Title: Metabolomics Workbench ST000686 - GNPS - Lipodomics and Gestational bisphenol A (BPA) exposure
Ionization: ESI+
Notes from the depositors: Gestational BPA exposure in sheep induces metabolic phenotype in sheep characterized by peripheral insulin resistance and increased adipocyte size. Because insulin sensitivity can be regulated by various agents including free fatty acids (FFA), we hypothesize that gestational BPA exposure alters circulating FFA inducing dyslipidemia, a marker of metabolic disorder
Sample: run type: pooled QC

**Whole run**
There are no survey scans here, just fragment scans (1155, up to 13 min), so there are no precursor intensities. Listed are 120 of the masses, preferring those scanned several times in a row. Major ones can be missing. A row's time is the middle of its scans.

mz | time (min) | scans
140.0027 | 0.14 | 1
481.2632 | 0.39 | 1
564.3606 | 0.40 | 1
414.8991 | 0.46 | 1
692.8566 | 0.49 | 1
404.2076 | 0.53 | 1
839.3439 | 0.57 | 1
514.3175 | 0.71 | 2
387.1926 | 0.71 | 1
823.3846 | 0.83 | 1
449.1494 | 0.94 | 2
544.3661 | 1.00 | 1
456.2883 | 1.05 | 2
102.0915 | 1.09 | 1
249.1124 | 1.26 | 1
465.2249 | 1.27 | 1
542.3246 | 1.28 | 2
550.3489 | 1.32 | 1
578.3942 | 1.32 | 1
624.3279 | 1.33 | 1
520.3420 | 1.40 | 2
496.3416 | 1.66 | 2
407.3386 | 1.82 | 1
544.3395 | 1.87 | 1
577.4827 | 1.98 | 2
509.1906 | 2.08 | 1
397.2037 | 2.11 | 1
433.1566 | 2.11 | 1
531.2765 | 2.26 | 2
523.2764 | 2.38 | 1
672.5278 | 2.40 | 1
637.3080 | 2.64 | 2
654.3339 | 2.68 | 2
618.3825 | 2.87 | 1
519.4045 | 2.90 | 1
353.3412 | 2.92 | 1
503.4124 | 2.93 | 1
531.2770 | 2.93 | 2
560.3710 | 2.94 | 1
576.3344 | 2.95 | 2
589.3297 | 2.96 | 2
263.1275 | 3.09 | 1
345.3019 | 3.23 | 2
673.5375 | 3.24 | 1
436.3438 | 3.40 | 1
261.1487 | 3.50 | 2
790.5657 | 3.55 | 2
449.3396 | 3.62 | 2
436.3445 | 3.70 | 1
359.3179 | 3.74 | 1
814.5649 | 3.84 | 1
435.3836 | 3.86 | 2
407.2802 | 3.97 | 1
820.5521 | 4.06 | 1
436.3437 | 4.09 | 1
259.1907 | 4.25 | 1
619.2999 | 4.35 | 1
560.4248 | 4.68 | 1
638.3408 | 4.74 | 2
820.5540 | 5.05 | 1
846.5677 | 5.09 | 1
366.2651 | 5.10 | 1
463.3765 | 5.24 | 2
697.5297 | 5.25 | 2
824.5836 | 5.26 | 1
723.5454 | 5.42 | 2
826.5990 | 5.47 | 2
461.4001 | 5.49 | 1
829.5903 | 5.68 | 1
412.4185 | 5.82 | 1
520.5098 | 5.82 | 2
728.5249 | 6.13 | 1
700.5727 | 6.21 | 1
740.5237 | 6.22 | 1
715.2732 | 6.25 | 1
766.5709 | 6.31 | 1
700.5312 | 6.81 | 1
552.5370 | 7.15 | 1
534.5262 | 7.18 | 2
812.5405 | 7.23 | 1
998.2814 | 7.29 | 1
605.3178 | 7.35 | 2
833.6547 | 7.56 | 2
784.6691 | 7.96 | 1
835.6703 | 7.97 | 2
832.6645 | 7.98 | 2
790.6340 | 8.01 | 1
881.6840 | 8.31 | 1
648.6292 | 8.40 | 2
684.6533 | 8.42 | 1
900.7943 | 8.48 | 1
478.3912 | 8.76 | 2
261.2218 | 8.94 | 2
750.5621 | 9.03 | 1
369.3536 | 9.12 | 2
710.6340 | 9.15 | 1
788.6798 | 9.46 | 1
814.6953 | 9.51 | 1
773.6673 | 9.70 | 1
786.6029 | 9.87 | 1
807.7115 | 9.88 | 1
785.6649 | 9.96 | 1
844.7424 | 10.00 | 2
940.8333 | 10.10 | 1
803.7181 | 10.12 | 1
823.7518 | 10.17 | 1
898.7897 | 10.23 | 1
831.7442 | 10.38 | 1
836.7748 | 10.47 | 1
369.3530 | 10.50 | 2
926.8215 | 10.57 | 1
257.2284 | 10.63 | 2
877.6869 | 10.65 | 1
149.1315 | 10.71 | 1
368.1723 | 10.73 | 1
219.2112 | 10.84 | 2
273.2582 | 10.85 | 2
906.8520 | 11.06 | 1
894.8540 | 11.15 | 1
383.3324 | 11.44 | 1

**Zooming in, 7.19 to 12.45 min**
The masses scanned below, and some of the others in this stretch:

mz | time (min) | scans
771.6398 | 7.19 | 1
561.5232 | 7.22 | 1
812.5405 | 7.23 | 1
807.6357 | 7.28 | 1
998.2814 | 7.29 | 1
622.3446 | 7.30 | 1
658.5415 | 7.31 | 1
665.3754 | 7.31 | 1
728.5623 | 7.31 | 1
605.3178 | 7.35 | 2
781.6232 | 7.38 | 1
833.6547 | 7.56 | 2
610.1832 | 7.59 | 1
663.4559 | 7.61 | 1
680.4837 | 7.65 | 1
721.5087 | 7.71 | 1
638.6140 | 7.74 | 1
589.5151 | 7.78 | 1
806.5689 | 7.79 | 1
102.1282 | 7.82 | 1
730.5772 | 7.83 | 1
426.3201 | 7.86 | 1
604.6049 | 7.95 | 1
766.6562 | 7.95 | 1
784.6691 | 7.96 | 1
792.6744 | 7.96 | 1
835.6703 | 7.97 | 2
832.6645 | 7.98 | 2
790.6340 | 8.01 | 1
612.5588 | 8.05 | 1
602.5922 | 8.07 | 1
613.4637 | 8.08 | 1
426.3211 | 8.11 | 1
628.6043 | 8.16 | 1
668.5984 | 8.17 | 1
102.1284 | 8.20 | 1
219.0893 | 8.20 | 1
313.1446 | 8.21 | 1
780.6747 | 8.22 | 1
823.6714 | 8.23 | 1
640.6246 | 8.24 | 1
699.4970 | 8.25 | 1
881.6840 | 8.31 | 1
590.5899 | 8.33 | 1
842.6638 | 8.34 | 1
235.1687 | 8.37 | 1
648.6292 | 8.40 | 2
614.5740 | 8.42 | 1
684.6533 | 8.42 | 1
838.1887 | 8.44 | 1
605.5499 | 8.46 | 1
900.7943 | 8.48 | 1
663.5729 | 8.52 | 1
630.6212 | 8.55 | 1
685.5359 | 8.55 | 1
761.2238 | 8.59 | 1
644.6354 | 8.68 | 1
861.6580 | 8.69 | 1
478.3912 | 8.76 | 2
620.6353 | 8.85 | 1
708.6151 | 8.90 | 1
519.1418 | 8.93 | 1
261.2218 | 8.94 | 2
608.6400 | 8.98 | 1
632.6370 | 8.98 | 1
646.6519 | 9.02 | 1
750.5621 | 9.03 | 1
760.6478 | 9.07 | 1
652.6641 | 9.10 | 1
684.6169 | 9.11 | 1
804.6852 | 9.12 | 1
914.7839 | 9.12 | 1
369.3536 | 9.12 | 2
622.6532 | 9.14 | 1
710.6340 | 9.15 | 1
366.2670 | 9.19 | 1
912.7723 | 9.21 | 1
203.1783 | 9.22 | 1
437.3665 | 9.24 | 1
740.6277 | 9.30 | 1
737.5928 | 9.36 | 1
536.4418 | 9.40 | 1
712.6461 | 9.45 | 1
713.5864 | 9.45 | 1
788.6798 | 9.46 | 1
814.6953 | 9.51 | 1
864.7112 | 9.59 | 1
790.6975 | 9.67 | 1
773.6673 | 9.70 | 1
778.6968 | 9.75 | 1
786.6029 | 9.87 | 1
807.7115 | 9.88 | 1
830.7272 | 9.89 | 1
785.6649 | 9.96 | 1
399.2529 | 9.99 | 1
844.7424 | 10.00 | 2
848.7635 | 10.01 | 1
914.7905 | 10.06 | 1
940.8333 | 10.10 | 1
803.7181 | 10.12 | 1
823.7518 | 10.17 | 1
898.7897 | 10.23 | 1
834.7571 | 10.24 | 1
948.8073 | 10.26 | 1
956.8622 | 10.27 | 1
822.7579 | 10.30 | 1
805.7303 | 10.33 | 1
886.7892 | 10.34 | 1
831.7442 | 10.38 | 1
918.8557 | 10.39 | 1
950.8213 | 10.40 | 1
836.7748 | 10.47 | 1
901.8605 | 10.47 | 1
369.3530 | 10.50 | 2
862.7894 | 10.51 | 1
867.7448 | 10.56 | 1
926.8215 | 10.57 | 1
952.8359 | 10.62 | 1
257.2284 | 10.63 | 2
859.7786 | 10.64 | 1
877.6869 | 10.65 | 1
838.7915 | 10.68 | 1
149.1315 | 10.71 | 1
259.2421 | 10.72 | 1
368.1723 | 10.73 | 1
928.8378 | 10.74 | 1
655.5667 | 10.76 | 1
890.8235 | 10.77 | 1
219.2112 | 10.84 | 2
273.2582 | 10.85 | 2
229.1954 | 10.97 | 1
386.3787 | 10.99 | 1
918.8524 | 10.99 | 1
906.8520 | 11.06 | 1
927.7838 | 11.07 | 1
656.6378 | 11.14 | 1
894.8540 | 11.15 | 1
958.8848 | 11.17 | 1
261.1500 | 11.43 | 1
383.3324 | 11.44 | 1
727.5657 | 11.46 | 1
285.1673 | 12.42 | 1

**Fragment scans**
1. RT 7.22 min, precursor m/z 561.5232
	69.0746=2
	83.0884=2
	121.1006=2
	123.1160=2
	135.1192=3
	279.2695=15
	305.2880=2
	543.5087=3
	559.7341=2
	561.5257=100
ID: Neutral losses: H2O to 543.5087. Tentative formulas, best first: C37H69O3+ 0.61; C32H69N2O5+ 0.34. Assuming C37H69O3+: assigned ions: 279.2695 C19H35O+, 123.1160 C9H15+, 121.1006 C9H13+.

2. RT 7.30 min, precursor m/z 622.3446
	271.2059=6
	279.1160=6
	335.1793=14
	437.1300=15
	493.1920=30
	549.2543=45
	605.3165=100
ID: [M+NH4]+ of C33H50O6P2, probably Bis (2,4-di-tert-butylphenyl) pentaerythritol diphosphite, CC(C)(C)c1ccc(OP2OCC3(CO2)COP(Oc2ccc(C(C)(C)C)cc2C(C)(C)C)OC3)c(C(C)(C)C)c1.
Fragment ions:
  605.3165: C33H51O6P2+ loss of NH3
  549.2543: C29H43O6P2+ loss of C4H11N
  493.1920: C25H35O6P2+
  437.1300: C21H27O6P2+
  271.2059: C19H27O+
Candidates for C33H50O6P2 [M+NH4]+, with the chance of each:
  71% Bis (2,4-di-tert-butylphenyl) pentaerythritol diphosphite, CC(C)(C)c1ccc(OP2OCC3(CO2)COP(Oc2ccc(C(C)(C)C)cc2C(C)(C)C)OC3)c(C(C)(C)C)c1
  29% none of these

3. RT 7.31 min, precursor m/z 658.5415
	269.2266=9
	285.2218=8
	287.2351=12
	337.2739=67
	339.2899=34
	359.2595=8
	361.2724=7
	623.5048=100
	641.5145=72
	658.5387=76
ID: Ion formula probably C41H72NO5+.
Fragment ions:
  658.5387: C41H72NO5+ precursor
  641.5145: C41H69O5+ loss of NH3
  623.5048: C41H67O4+ loss of H2O + NH3
  361.2724: C23H37O3+
  359.2595: C23H35O3+
  339.2899: C21H39O3+
  337.2739: C21H37O3+
  285.2218: C20H29O+
  269.2266: C20H29+

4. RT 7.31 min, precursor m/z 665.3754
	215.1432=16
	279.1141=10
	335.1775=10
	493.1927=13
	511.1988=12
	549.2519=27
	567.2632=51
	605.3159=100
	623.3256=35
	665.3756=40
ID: Neutral losses: C3H6 to 623.3256. Tentative formulas, best first: C36H59O7P2+ 0.37.

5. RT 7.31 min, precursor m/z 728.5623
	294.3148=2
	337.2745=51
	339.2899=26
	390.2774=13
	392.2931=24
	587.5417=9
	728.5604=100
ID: A weak lead: PE O-36:3, C41H78NO7P, [M+H]+.
Fragment ions:
  728.5604: C41H79NO7P+ precursor
  587.5417: C39H71O3+
  339.2899: C21H39O3+
  337.2745: C21H37O3+
  294.3148: C20H40N+

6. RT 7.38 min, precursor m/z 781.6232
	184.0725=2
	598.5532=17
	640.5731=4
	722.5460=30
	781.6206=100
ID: Likely formula C43H87N2O6P ([M+Na]+, ion C43H87N2NaO6P+). Class: Sphingolipids.
Fragment ions:
  781.6206: C43H87N2NaO6P+ precursor
  722.5460: C40H78NNaO6P+ loss of C3H9N

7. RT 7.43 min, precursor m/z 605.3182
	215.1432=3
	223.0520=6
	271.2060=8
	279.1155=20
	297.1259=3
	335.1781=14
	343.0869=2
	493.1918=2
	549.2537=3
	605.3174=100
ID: Elutes with scan 2, and together they fit one molecule, C33H50O6P2, as [M+NH4]+ there and [M+H]+ here. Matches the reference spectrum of Bis (2,4-di-tert-butylphenyl) pentaerythritol diphosphite. Formula C33H50O6P2, ion [M+H]+, structure CC(C)(C)c1ccc(OP2OCC3(CO2)COP(Oc2ccc(C(C)(C)C)cc2C(C)(C)C)OC3)c(C(C)(C)C)c1. No standard was run, so an isomer is possible.
Fragment ions:
  605.3174: C33H51O6P2+ precursor
  335.1781: C19H28O3P+
  271.2060: C19H27O+
  223.0520: C11H12O3P+
  215.1432: C15H19O+

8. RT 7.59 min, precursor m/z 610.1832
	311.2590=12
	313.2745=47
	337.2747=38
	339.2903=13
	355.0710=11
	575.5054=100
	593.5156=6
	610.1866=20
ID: Likely siloxane background ion. A better scan would help confirm this.

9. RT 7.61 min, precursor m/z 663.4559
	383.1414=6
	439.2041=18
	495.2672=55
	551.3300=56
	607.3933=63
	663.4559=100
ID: Neutral formula C42H63O4P ([M+H]+); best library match Tris(2,4-di-tert-butylphenyl)phosphate, SMILES CC(C)(C)c1ccc(OP(=O)(Oc2ccc(C(C)(C)C)cc2C(C)(C)C)Oc2ccc(C(C)(C)C)cc2C(C)(C)C)c(C(C)(C)C)c1. Compound class: Organic acids and derivatives > Organic phosphoric acids and derivatives.
Fragment ions:
  663.4559: C42H64O4P+ precursor
  607.3933: C38H56O4P+ loss of C4H8
  551.3300: C34H48O4P+
  495.2672: C30H40O4P+
  439.2041: C26H32O4P+
  383.1414: C22H24O4P+

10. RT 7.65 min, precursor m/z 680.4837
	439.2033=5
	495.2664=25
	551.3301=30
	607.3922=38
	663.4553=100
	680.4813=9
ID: Appears at about the same time as scan 9, and the two masses fit one molecule, C42H63O4P, as [M+H]+ there and [M+NH4]+ here. [M+NH4]+ of C42H63O4P, probably Tris(2,4-di-tert-butylphenyl)phosphate, CC(C)(C)c1ccc(OP(=O)(Oc2ccc(C(C)(C)C)cc2C(C)(C)C)Oc2ccc(C(C)(C)C)cc2C(C)(C)C)c(C(C)(C)C)c1. Class: Organic phosphoric acids and derivatives.
Fragment ions:
  680.4813: C42H67NO4P+ precursor
  663.4553: C42H64O4P+ loss of NH3
  607.3922: C38H56O4P+ loss of C4H11N
  551.3301: C34H48O4P+
  495.2664: C30H40O4P+
  439.2033: C26H32O4P+
Candidates for C42H63O4P [M+NH4]+, with the chance of each:
  73% Tris(2,4-di-tert-butylphenyl)phosphate, CC(C)(C)c1ccc(OP(=O)(Oc2ccc(C(C)(C)C)cc2C(C)(C)C)Oc2ccc(C(C)(C)C)cc2C(C)(C)C)c(C(C)(C)C)c1
  4% tris(3,5-ditert-butylphenyl) phosphate, CC(C)(C)c1cc(OP(=O)(Oc2cc(C(C)(C)C)cc(C(C)(C)C)c2)Oc2cc(C(C)(C)C)cc(C(C)(C)C)c2)cc(C(C)(C)C)c1
  23% none of these

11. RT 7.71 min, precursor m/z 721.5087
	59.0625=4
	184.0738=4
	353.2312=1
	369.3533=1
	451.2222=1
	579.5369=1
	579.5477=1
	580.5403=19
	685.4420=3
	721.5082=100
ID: Ion formula probably C44H70N2O4P+. Another ion of the same compound would help confirm this.

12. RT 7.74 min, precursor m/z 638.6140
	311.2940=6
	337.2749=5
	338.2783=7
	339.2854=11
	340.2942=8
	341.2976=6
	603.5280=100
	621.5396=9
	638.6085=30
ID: Ion formula probably C40H80NO4+. A better scan would help confirm this. Some main peaks are unassigned, so the spectrum may be mixed.

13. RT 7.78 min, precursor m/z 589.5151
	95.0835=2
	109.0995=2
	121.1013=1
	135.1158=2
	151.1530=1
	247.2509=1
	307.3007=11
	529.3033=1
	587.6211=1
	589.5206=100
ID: Low-mass fragments fit 121.1013 C9H13+.

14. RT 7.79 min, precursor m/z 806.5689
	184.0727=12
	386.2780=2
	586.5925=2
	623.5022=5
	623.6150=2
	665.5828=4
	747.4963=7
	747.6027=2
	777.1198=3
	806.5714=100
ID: Ion formula probably C44H82NNaO8P+.
Fragment ions:
  806.5714: C44H82NNaO8P+ precursor
  747.4963: C41H73NaO8P+ loss of C3H9N
  386.2780: C19H42NNaO3P+

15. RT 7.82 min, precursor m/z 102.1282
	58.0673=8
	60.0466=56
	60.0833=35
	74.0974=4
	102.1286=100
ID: Ion formula probably C6H16N+.

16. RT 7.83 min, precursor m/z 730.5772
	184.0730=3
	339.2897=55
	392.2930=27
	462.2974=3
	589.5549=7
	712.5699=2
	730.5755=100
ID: A weak lead: PE O-36:2, C41H80NO7P, [M+H]+.
Fragment ions:
  730.5755: C41H81NO7P+ precursor
  589.5549: C39H73O3+
  462.2974: C23H45NO6P+
  339.2897: C21H39O3+
  184.0730: C5H15NO4P+

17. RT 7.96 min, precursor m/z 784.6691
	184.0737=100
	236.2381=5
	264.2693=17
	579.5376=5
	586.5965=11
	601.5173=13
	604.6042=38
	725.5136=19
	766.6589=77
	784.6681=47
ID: Neutral losses: H2O to 766.6589, C6H12O6 to 604.6042.

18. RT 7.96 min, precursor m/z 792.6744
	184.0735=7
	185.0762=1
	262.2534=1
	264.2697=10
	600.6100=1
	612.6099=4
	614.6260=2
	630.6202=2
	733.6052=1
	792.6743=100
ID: Neutral losses: C6H10O5 to 630.6202, C6H12O6 to 612.6099.

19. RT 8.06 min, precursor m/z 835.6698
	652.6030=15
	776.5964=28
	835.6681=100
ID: Probably SM 42:2;O2, C47H93N2O6P, as [M+Na]+.
Fragment ions:
  835.6681: C47H93N2NaO6P+ precursor
  776.5964: C44H84NNaO6P+ loss of C3H9N

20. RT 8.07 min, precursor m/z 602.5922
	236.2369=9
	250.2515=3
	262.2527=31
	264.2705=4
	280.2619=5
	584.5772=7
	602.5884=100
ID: A weak lead: Cer 40:2;O2, C40H77NO3, [M+H-H2O]+.
Fragment ions:
  602.5884: C40H76NO2+ precursor
  584.5772: C40H74NO+ loss of H2O
  280.2619: C18H34NO+
  262.2527: C18H32N+
  236.2369: C16H30N+

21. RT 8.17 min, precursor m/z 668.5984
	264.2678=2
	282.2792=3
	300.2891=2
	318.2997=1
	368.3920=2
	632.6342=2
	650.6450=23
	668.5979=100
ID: Ion formula C42H79NNaO3+; adduct and structure open. Another ion of the same compound would help confirm this.

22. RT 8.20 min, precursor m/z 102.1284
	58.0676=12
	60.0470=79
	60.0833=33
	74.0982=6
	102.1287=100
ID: Ion formula probably C6H16N+. Some main peaks are unassigned, so the spectrum may be mixed.

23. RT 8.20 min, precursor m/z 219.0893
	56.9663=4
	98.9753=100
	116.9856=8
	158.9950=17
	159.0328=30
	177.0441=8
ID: Likely metal adduct ion.

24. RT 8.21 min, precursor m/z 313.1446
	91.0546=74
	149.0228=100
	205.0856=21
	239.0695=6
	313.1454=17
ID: Likely Benzyl butyl phthalate, CCCCOC(=O)c1ccccc1C(=O)OCc1ccccc1 or a close isomer (C19H20O4, [M+H]+). Class: Benzene and substituted derivatives.
Fragment ions:
  313.1454: C19H21O4+ precursor
  239.0695: C15H11O3+ loss of C4H10O
  205.0856: C12H13O3+
  149.0228: C8H5O3+
  91.0546: C7H7+

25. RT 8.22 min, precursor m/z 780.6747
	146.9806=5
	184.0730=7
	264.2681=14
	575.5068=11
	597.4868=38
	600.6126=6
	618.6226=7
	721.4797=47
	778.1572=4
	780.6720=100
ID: Ion formula probably C47H90NO7+.

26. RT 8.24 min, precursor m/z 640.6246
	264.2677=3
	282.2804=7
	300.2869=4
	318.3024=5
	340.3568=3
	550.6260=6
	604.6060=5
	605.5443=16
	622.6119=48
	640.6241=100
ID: A weak lead: Cer 40:0;O3, C40H81NO4, [M+H]+.
Fragment ions:
  640.6241: C40H82NO4+ precursor
  622.6119: C40H80NO3+ loss of H2O
  604.6060: C40H78NO2+ loss of 2 H2O
  550.6260: C38H80N+ loss of C2H2O4
  340.3568: C22H46NO+
  318.3024: C18H40NO3+
  282.2804: C18H36NO+
  264.2677: C18H34N+

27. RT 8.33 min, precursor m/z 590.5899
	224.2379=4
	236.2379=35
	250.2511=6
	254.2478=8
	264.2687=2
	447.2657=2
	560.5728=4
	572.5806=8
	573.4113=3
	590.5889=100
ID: A weak lead: Cer 39:1;O2, C39H77NO3, [M+H-H2O]+.
Fragment ions:
  590.5889: C39H76NO2+ precursor
  572.5806: C39H74NO+ loss of H2O
  264.2687: C18H34N+
  254.2478: C16H32NO+
  236.2379: C16H30N+
  224.2379: C15H30N+

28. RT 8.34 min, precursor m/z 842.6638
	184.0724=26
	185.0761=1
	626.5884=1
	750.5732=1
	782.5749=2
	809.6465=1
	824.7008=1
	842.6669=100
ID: Probably PC 40:2, C48H92NO8P, as [M+H]+.
Fragment ions:
  842.6669: C48H93NO8P+ precursor
  626.5884: C42H76NO2+
  184.0724: C5H15NO4P+

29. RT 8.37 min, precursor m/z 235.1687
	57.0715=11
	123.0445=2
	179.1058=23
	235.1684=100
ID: Tentatively 3,5-Ditert-butyl-4-hydroxybenzaldehyde, CC(C)(C)c1cc(C=O)cc(C(C)(C)C)c1O or a related isomer (C15H22O2, [M+H]+).
Fragment ions:
  235.1684: C15H23O2+ precursor
  179.1058: C11H15O2+ loss of C4H8
  123.0445: C7H7O2+
Candidates for C15H22O2 [M+H]+, with the chance of each:
  44% 3,5-Ditert-butyl-4-hydroxybenzaldehyde, CC(C)(C)c1cc(C=O)cc(C(C)(C)C)c1O
  6% 3,5-Di-tert-butylsalicylaldehyde, CC(C)(C)c1cc(C=O)c(O)c(C(C)(C)C)c1
  50% none of these

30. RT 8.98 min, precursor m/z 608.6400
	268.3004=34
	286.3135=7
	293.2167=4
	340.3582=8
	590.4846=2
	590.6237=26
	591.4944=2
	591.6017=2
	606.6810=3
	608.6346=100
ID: Likely formula C40H81NO2 ([M+H]+, ion C40H82NO2+). Class: Fatty Acyls. A better scan would help confirm this.
Fragment ions:
  608.6346: C40H82NO2+ precursor
  590.6237: C40H80NO+ loss of H2O
  340.3582: C22H46NO+
  268.3004: C18H38N+

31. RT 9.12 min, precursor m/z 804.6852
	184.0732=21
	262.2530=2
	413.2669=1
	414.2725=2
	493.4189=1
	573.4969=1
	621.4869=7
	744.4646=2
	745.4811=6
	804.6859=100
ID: Likely formula C46H94NO7P ([M+H]+, ion C46H95NO7P+). Class: Glycerophospholipids.
Fragment ions:
  804.6859: C46H95NO7P+ precursor
  621.4869: C34H70O7P+
  262.2530: C18H32N+
  184.0732: C5H15NO4P+

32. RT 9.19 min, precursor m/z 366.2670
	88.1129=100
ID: Low-mass fragments fit 88.1129 C5H14N+.

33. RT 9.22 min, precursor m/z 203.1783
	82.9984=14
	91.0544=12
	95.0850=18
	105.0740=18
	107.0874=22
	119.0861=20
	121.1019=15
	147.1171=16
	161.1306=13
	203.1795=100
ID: Neutral losses: C3H6 to 161.1306. Low-mass fragments fit 147.1171 C11H15+, 121.1019 C9H13+, 119.0861 C9H11+, 95.0850 C7H11+, 91.0544 C7H7+. Possible markers: 91.0544 (benzyl or tropylium).

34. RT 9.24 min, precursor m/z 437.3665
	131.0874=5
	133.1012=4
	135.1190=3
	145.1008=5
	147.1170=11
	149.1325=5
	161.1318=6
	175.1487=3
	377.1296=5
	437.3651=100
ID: Low-mass fragments fit 161.1318 C12H17+, 149.1325 C11H17+, 147.1170 C11H15+, 145.1008 C11H13+, 133.1012 C10H13+.

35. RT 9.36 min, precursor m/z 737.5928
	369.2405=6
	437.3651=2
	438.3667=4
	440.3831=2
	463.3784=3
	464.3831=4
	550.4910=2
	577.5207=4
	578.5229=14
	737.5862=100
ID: Tentative formulas, best first: C42H82NaO8+ 0.09.

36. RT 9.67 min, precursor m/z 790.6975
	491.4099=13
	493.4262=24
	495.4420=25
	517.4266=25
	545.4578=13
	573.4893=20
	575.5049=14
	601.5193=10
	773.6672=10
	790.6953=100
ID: triacylglycerol; TG 46:3; C49H88O6; [M+NH4]+. Sum composition; the individual chains are not resolved.
Fragment ions:
  790.6953: C49H92NO6+ precursor
  773.6672: C49H89O6+ loss of NH3
  601.5193: C39H69O4+
  575.5049: C37H67O4+
  573.4893: C37H65O4+
  545.4578: C35H61O4+
  517.4266: C33H57O4+
  495.4420: C31H59O4+
  493.4262: C31H57O4+
  491.4099: C31H55O4+

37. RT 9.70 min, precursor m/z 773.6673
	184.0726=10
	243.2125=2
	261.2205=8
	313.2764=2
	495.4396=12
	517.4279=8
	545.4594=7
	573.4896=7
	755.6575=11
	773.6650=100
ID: Elutes with scan 36, and the two masses fit one molecule, C49H88O6, as [M+NH4]+ there and [M+H]+ here. From this scan alone: Neutral losses: H2O to 755.6575.

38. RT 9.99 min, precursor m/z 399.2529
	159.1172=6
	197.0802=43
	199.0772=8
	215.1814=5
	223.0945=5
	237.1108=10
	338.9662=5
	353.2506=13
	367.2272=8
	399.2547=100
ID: Low-mass fragments fit 159.1172 C12H15+.

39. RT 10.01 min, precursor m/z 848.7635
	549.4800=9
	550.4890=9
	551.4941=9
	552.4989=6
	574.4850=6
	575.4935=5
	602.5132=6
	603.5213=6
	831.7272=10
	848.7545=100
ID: Ion formula probably C53H100NO6+. What was isolated is the M+2 isotope of that ion.

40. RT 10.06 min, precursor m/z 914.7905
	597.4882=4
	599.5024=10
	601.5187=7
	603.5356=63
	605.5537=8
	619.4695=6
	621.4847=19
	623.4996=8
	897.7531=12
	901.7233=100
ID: Ion formula C57H104NO7+; adduct and structure open.

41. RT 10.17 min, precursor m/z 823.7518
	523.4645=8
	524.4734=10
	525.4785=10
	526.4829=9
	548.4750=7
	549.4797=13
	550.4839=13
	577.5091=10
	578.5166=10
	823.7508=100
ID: Ion formula probably C50H99N2O6+.
Fragment ions:
  823.7508: C50H99N2O6+ precursor
  578.5166: C36H68NO4+
  577.5091: C36H67NO4+•
  550.4839: C34H64NO4+
  526.4829: C32H64NO4+

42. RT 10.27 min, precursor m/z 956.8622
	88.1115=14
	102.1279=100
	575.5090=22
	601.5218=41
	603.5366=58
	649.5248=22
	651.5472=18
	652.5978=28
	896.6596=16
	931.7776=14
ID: Ion formula C61H114NO6+; adduct and structure open. A better scan would help confirm this.
Fragment ions:
  651.5472: C39H73NO6+•
  649.5248: C39H71NO6+•
  603.5366: C39H71O4+
  601.5218: C39H69O4+

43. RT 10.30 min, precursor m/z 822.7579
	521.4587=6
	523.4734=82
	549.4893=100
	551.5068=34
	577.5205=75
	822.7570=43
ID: [M+NH4]+ of TG 48:1, C51H96O6 (rule-based lipid annotation). Sum composition; the individual chains are not resolved.
Fragment ions:
  822.7570: C51H100NO6+ precursor
  577.5205: C37H69O4+
  551.5068: C35H67O4+
  549.4893: C35H65O4+
  523.4734: C33H63O4+
  521.4587: C33H61O4+

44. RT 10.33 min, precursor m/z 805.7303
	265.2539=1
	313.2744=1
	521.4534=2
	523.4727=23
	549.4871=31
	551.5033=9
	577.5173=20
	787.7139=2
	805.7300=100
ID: Elutes with scan 43, and the two masses fit one molecule, C51H96O6, as [M+NH4]+ there and [M+H]+ here. So this ion is probably C51H97O6+.
Fragment ions:
  805.7300: C51H97O6+ precursor
  787.7139: C51H95O5+ loss of H2O
  577.5173: C37H69O4+
  551.5033: C35H67O4+
  549.4871: C35H65O4+
  523.4727: C33H63O4+
  313.2744: C19H37O3+
  265.2539: C18H33O+

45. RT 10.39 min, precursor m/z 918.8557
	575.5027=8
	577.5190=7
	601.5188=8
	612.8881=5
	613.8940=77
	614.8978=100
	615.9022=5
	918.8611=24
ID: Ion formula probably C58H112NO6+. Some main peaks are unassigned, so the spectrum may be mixed.

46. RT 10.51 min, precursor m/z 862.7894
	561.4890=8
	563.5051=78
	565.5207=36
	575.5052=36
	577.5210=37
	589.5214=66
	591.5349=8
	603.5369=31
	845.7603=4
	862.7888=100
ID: triacylglycerol; TG 51:2; C54H100O6; [M+NH4]+. Only the total of carbons and double bonds is known.
Fragment ions:
  862.7888: C54H104NO6+ precursor
  845.7603: C54H101O6+ loss of NH3
  603.5369: C39H71O4+
  591.5349: C38H71O4+
  589.5214: C38H69O4+
  577.5210: C37H69O4+
  575.5052: C37H67O4+
  565.5207: C36H69O4+
  563.5051: C36H67O4+
  561.4890: C36H65O4+

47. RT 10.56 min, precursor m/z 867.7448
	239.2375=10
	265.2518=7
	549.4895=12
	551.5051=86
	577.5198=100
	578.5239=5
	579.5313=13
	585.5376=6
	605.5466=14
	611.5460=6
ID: Elutes with scan 46, and the two masses fit one molecule, C54H100O6, as [M+NH4]+ there and [M+Na]+ here. So this ion is probably C54H100NaO6+.
Fragment ions:
  605.5466: C37H74NaO4+
  579.5313: C35H72NaO4+
  551.5051: C35H67O4+
  549.4895: C35H65O4+
  239.2375: C16H31O+

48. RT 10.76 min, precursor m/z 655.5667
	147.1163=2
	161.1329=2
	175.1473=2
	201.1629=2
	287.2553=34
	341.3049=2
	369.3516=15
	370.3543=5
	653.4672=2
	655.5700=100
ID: Low-mass fragments fit 161.1329 C12H17+, 147.1163 C11H15+.

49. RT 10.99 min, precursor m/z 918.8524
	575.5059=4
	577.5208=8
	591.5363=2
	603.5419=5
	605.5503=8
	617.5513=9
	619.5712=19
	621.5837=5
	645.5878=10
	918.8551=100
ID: Ion formula C58H112NO6+; adduct and structure open. Class: Glycerolipids.
Fragment ions:
  918.8551: C58H112NO6+ precursor
  621.5837: C40H77O4+
  617.5513: C40H73O4+
  605.5503: C39H73O4+
  591.5363: C38H71O4+
  577.5208: C37H69O4+
  575.5059: C37H67O4+

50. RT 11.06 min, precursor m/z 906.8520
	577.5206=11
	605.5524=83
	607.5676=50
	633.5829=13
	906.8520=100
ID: [M+NH4]+ of TG 54:1, C57H108O6 (rule-based lipid annotation). Only the total of carbons and double bonds is known.
Fragment ions:
  906.8520: C57H112NO6+ precursor
  633.5829: C41H77O4+
  607.5676: C39H75O4+
  605.5524: C39H73O4+
  577.5206: C37H69O4+

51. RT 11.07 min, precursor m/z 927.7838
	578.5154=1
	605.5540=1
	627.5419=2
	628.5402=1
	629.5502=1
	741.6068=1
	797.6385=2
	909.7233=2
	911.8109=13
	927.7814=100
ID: Appears at about the same time as scan 50, and together they fit one molecule, C57H108O6, as [M+NH4]+ there and [M+K]+ here. So this ion is probably C57H108KO6+.

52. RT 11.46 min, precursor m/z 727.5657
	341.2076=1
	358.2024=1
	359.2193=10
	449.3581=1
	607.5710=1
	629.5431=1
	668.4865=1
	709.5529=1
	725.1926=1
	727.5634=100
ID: Tentative formulas, best first: C44H75N2O6+ 0.22.

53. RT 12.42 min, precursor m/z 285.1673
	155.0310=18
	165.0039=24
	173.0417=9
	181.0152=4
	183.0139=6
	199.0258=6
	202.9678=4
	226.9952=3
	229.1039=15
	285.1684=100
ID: Neutral losses: C4H8 to 229.1039.

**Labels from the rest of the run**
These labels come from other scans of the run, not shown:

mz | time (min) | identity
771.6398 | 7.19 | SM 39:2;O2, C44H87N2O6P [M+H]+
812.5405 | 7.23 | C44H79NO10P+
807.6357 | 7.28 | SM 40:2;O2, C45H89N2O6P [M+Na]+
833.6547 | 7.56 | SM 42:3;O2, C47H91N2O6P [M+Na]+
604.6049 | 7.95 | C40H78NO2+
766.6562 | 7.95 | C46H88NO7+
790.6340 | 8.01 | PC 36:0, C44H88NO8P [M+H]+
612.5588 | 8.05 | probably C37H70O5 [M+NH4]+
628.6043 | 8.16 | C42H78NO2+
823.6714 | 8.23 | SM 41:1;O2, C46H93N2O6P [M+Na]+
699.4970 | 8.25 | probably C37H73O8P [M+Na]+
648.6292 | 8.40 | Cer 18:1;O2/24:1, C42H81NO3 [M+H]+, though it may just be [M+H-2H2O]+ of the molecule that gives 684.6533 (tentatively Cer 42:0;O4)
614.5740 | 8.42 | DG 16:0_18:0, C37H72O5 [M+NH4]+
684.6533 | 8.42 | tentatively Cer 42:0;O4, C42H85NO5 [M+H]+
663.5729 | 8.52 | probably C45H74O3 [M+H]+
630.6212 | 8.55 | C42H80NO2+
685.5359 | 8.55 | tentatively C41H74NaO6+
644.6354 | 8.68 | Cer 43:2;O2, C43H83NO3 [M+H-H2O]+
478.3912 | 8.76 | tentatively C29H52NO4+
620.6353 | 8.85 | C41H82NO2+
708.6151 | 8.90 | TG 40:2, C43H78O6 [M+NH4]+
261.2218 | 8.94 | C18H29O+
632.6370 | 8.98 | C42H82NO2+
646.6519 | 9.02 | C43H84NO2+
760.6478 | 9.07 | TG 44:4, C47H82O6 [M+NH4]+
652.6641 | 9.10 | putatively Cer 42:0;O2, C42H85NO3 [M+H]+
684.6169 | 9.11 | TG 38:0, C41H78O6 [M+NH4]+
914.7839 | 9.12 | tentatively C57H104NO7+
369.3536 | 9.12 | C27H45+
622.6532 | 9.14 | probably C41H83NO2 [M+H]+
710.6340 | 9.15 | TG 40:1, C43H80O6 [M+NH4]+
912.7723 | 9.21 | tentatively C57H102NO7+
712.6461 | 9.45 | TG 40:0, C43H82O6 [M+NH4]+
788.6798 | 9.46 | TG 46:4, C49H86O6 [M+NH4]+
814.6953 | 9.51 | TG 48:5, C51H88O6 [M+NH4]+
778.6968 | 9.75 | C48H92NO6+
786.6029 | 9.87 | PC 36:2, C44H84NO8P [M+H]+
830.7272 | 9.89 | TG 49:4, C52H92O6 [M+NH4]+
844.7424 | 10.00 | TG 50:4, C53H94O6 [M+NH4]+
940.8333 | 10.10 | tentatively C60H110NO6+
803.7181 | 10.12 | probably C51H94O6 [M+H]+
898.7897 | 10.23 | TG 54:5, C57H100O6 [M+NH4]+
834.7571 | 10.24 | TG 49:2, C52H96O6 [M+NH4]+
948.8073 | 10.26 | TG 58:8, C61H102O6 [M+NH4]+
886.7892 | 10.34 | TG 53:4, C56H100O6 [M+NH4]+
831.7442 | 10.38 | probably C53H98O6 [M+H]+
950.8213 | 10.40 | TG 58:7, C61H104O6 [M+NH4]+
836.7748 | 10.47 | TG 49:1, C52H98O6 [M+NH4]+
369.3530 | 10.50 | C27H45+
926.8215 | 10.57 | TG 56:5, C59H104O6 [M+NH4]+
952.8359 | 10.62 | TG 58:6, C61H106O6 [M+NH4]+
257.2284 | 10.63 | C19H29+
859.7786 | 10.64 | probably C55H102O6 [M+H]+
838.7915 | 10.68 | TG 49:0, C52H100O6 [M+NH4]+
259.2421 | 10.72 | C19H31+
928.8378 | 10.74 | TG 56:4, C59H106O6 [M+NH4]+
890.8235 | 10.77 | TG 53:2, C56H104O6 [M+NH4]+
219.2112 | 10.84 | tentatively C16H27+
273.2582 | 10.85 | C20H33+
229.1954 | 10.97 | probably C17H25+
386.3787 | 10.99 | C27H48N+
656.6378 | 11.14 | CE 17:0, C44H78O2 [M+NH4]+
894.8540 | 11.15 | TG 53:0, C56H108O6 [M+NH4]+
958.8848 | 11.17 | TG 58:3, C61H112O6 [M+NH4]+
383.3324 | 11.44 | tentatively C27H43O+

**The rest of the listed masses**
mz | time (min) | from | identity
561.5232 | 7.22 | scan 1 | unknown
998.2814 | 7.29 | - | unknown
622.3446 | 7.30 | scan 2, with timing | probably [M+NH4]+ of the molecule that gives 605.3178 (C33H50O6P2), usually a lab contaminant
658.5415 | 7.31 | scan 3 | tentatively C41H72NO5+
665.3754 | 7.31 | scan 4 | unknown
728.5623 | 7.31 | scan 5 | tentatively PE O-36:3, C41H78NO7P [M+H]+
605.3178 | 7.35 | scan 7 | putatively Bis (2,4-di-tert-butylphenyl) pentaerythritol diphosphite, C33H50O6P2 [M+H]+, usually a lab contaminant
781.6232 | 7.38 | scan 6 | probably C43H87N2O6P [M+Na]+
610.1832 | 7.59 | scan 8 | probably a siloxane background ion
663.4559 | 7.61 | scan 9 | putatively Tris(2,4-di-tert-butylphenyl)phosphate, C42H63O4P [M+H]+, usually a lab contaminant
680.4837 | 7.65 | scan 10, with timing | probably [M+NH4]+ of the molecule that gives 663.4559 (putatively Tris(2,4-di-tert-butylphenyl)phosphate), usually a lab contaminant
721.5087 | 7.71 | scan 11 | tentatively C44H70N2O4P+
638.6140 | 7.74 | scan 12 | tentatively C40H80NO4+ (the spectrum may be mixed)
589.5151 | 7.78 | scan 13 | unknown
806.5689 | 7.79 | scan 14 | tentatively C44H82NNaO8P+
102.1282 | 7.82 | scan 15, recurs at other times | tentatively C6H16N+ (perhaps background, or a peak's tail)
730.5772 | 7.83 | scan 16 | tentatively PE O-36:2, C41H80NO7P [M+H]+
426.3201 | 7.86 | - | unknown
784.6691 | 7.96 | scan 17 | unknown
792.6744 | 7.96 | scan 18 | unknown
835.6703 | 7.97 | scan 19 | likely SM 42:2;O2, C47H93N2O6P [M+Na]+
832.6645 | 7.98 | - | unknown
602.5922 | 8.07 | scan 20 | tentatively Cer 40:2;O2, C40H77NO3 [M+H-H2O]+
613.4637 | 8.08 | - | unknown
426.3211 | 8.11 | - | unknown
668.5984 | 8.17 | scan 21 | probably C42H79NNaO3+
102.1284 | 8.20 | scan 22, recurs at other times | tentatively C6H16N+ (the spectrum may be mixed) (perhaps background, or a peak's tail)
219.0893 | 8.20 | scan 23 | probably a metal adduct ion
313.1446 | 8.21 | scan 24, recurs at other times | likely Benzyl butyl phthalate or an isomer, C19H20O4 [M+H]+, usually a lab contaminant (perhaps background, or a peak's tail)
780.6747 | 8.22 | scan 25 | tentatively C47H90NO7+
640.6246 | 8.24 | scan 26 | tentatively Cer 40:0;O3, C40H81NO4 [M+H]+
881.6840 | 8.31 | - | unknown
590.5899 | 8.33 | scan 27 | tentatively Cer 39:1;O2, C39H77NO3 [M+H-H2O]+
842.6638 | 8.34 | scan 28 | likely PC 40:2, C48H92NO8P [M+H]+
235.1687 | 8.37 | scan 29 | tentatively 3,5-Ditert-butyl-4-hydroxybenzaldehyde or an isomer, C15H22O2 [M+H]+, usually a lab contaminant
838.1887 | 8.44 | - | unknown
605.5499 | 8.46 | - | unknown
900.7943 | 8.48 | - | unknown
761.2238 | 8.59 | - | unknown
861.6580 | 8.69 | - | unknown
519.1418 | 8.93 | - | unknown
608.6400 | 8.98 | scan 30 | probably C40H81NO2 [M+H]+
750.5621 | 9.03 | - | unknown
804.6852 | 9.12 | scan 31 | probably C46H94NO7P [M+H]+
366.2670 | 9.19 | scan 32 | unknown
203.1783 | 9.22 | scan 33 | unknown
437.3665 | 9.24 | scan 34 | unknown
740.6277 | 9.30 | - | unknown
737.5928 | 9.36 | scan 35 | unknown
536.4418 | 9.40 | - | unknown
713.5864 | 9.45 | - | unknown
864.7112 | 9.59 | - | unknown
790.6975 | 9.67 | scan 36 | TG 46:3, C49H88O6 [M+NH4]+
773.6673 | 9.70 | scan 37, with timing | probably [M+H]+ of the molecule that gives 790.6975 (TG 46:3)
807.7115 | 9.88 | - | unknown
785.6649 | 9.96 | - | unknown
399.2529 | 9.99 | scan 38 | unknown
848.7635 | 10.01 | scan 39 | perhaps an isotope peak of C53H100NO6+
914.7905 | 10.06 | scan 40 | probably C57H104NO7+
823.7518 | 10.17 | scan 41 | tentatively C50H99N2O6+
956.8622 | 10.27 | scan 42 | probably C61H114NO6+
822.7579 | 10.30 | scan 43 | TG 48:1, C51H96O6 [M+NH4]+
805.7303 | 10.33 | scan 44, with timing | probably [M+H]+ of the molecule that gives 822.7579 (TG 48:1)
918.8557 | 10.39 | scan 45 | tentatively C58H112NO6+ (the spectrum may be mixed)
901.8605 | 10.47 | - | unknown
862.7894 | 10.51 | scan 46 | TG 51:2, C54H100O6 [M+NH4]+
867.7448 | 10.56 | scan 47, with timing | probably [M+Na]+ of the molecule that gives 862.7894 (TG 51:2)
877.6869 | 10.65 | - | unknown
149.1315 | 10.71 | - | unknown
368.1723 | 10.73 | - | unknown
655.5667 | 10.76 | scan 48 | unknown
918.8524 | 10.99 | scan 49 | C58H112NO6+
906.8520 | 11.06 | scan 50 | TG 54:1, C57H108O6 [M+NH4]+
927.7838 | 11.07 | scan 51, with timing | probably [M+K]+ of the molecule that gives 906.8520 (TG 54:1)
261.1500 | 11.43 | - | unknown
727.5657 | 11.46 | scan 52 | unknown
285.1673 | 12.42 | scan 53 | unknown

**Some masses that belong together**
- At 7.35 min, 2 masses probably come from one molecule, putatively Bis (2,4-di-tert-butylphenyl) pentaerythritol diphosphite (C33H50O6P2), usually a lab contaminant: 605.3178 [M+H]+ and 622.3446 [M+NH4]+.
- At 7.61 min, 2 masses probably come from one molecule, putatively Tris(2,4-di-tert-butylphenyl)phosphate (C42H63O4P), usually a lab contaminant: 663.4559 [M+H]+ and 680.4837 [M+NH4]+.
- At 9.67 min, 2 masses probably come from one molecule, TG 46:3 (C49H88O6): 790.6975 [M+NH4]+ and 773.6673 [M+H]+.
- At 10.30 min, 2 masses probably come from one molecule, TG 48:1 (C51H96O6): 822.7579 [M+NH4]+ and 805.7303 [M+H]+.
- At 10.51 min, 2 masses probably come from one molecule, TG 51:2 (C54H100O6): 862.7894 [M+NH4]+ and 867.7448 [M+Na]+.
- At 11.06 min, 2 masses probably come from one molecule, TG 54:1 (C57H108O6): 906.8520 [M+NH4]+ and 927.7838 [M+K]+.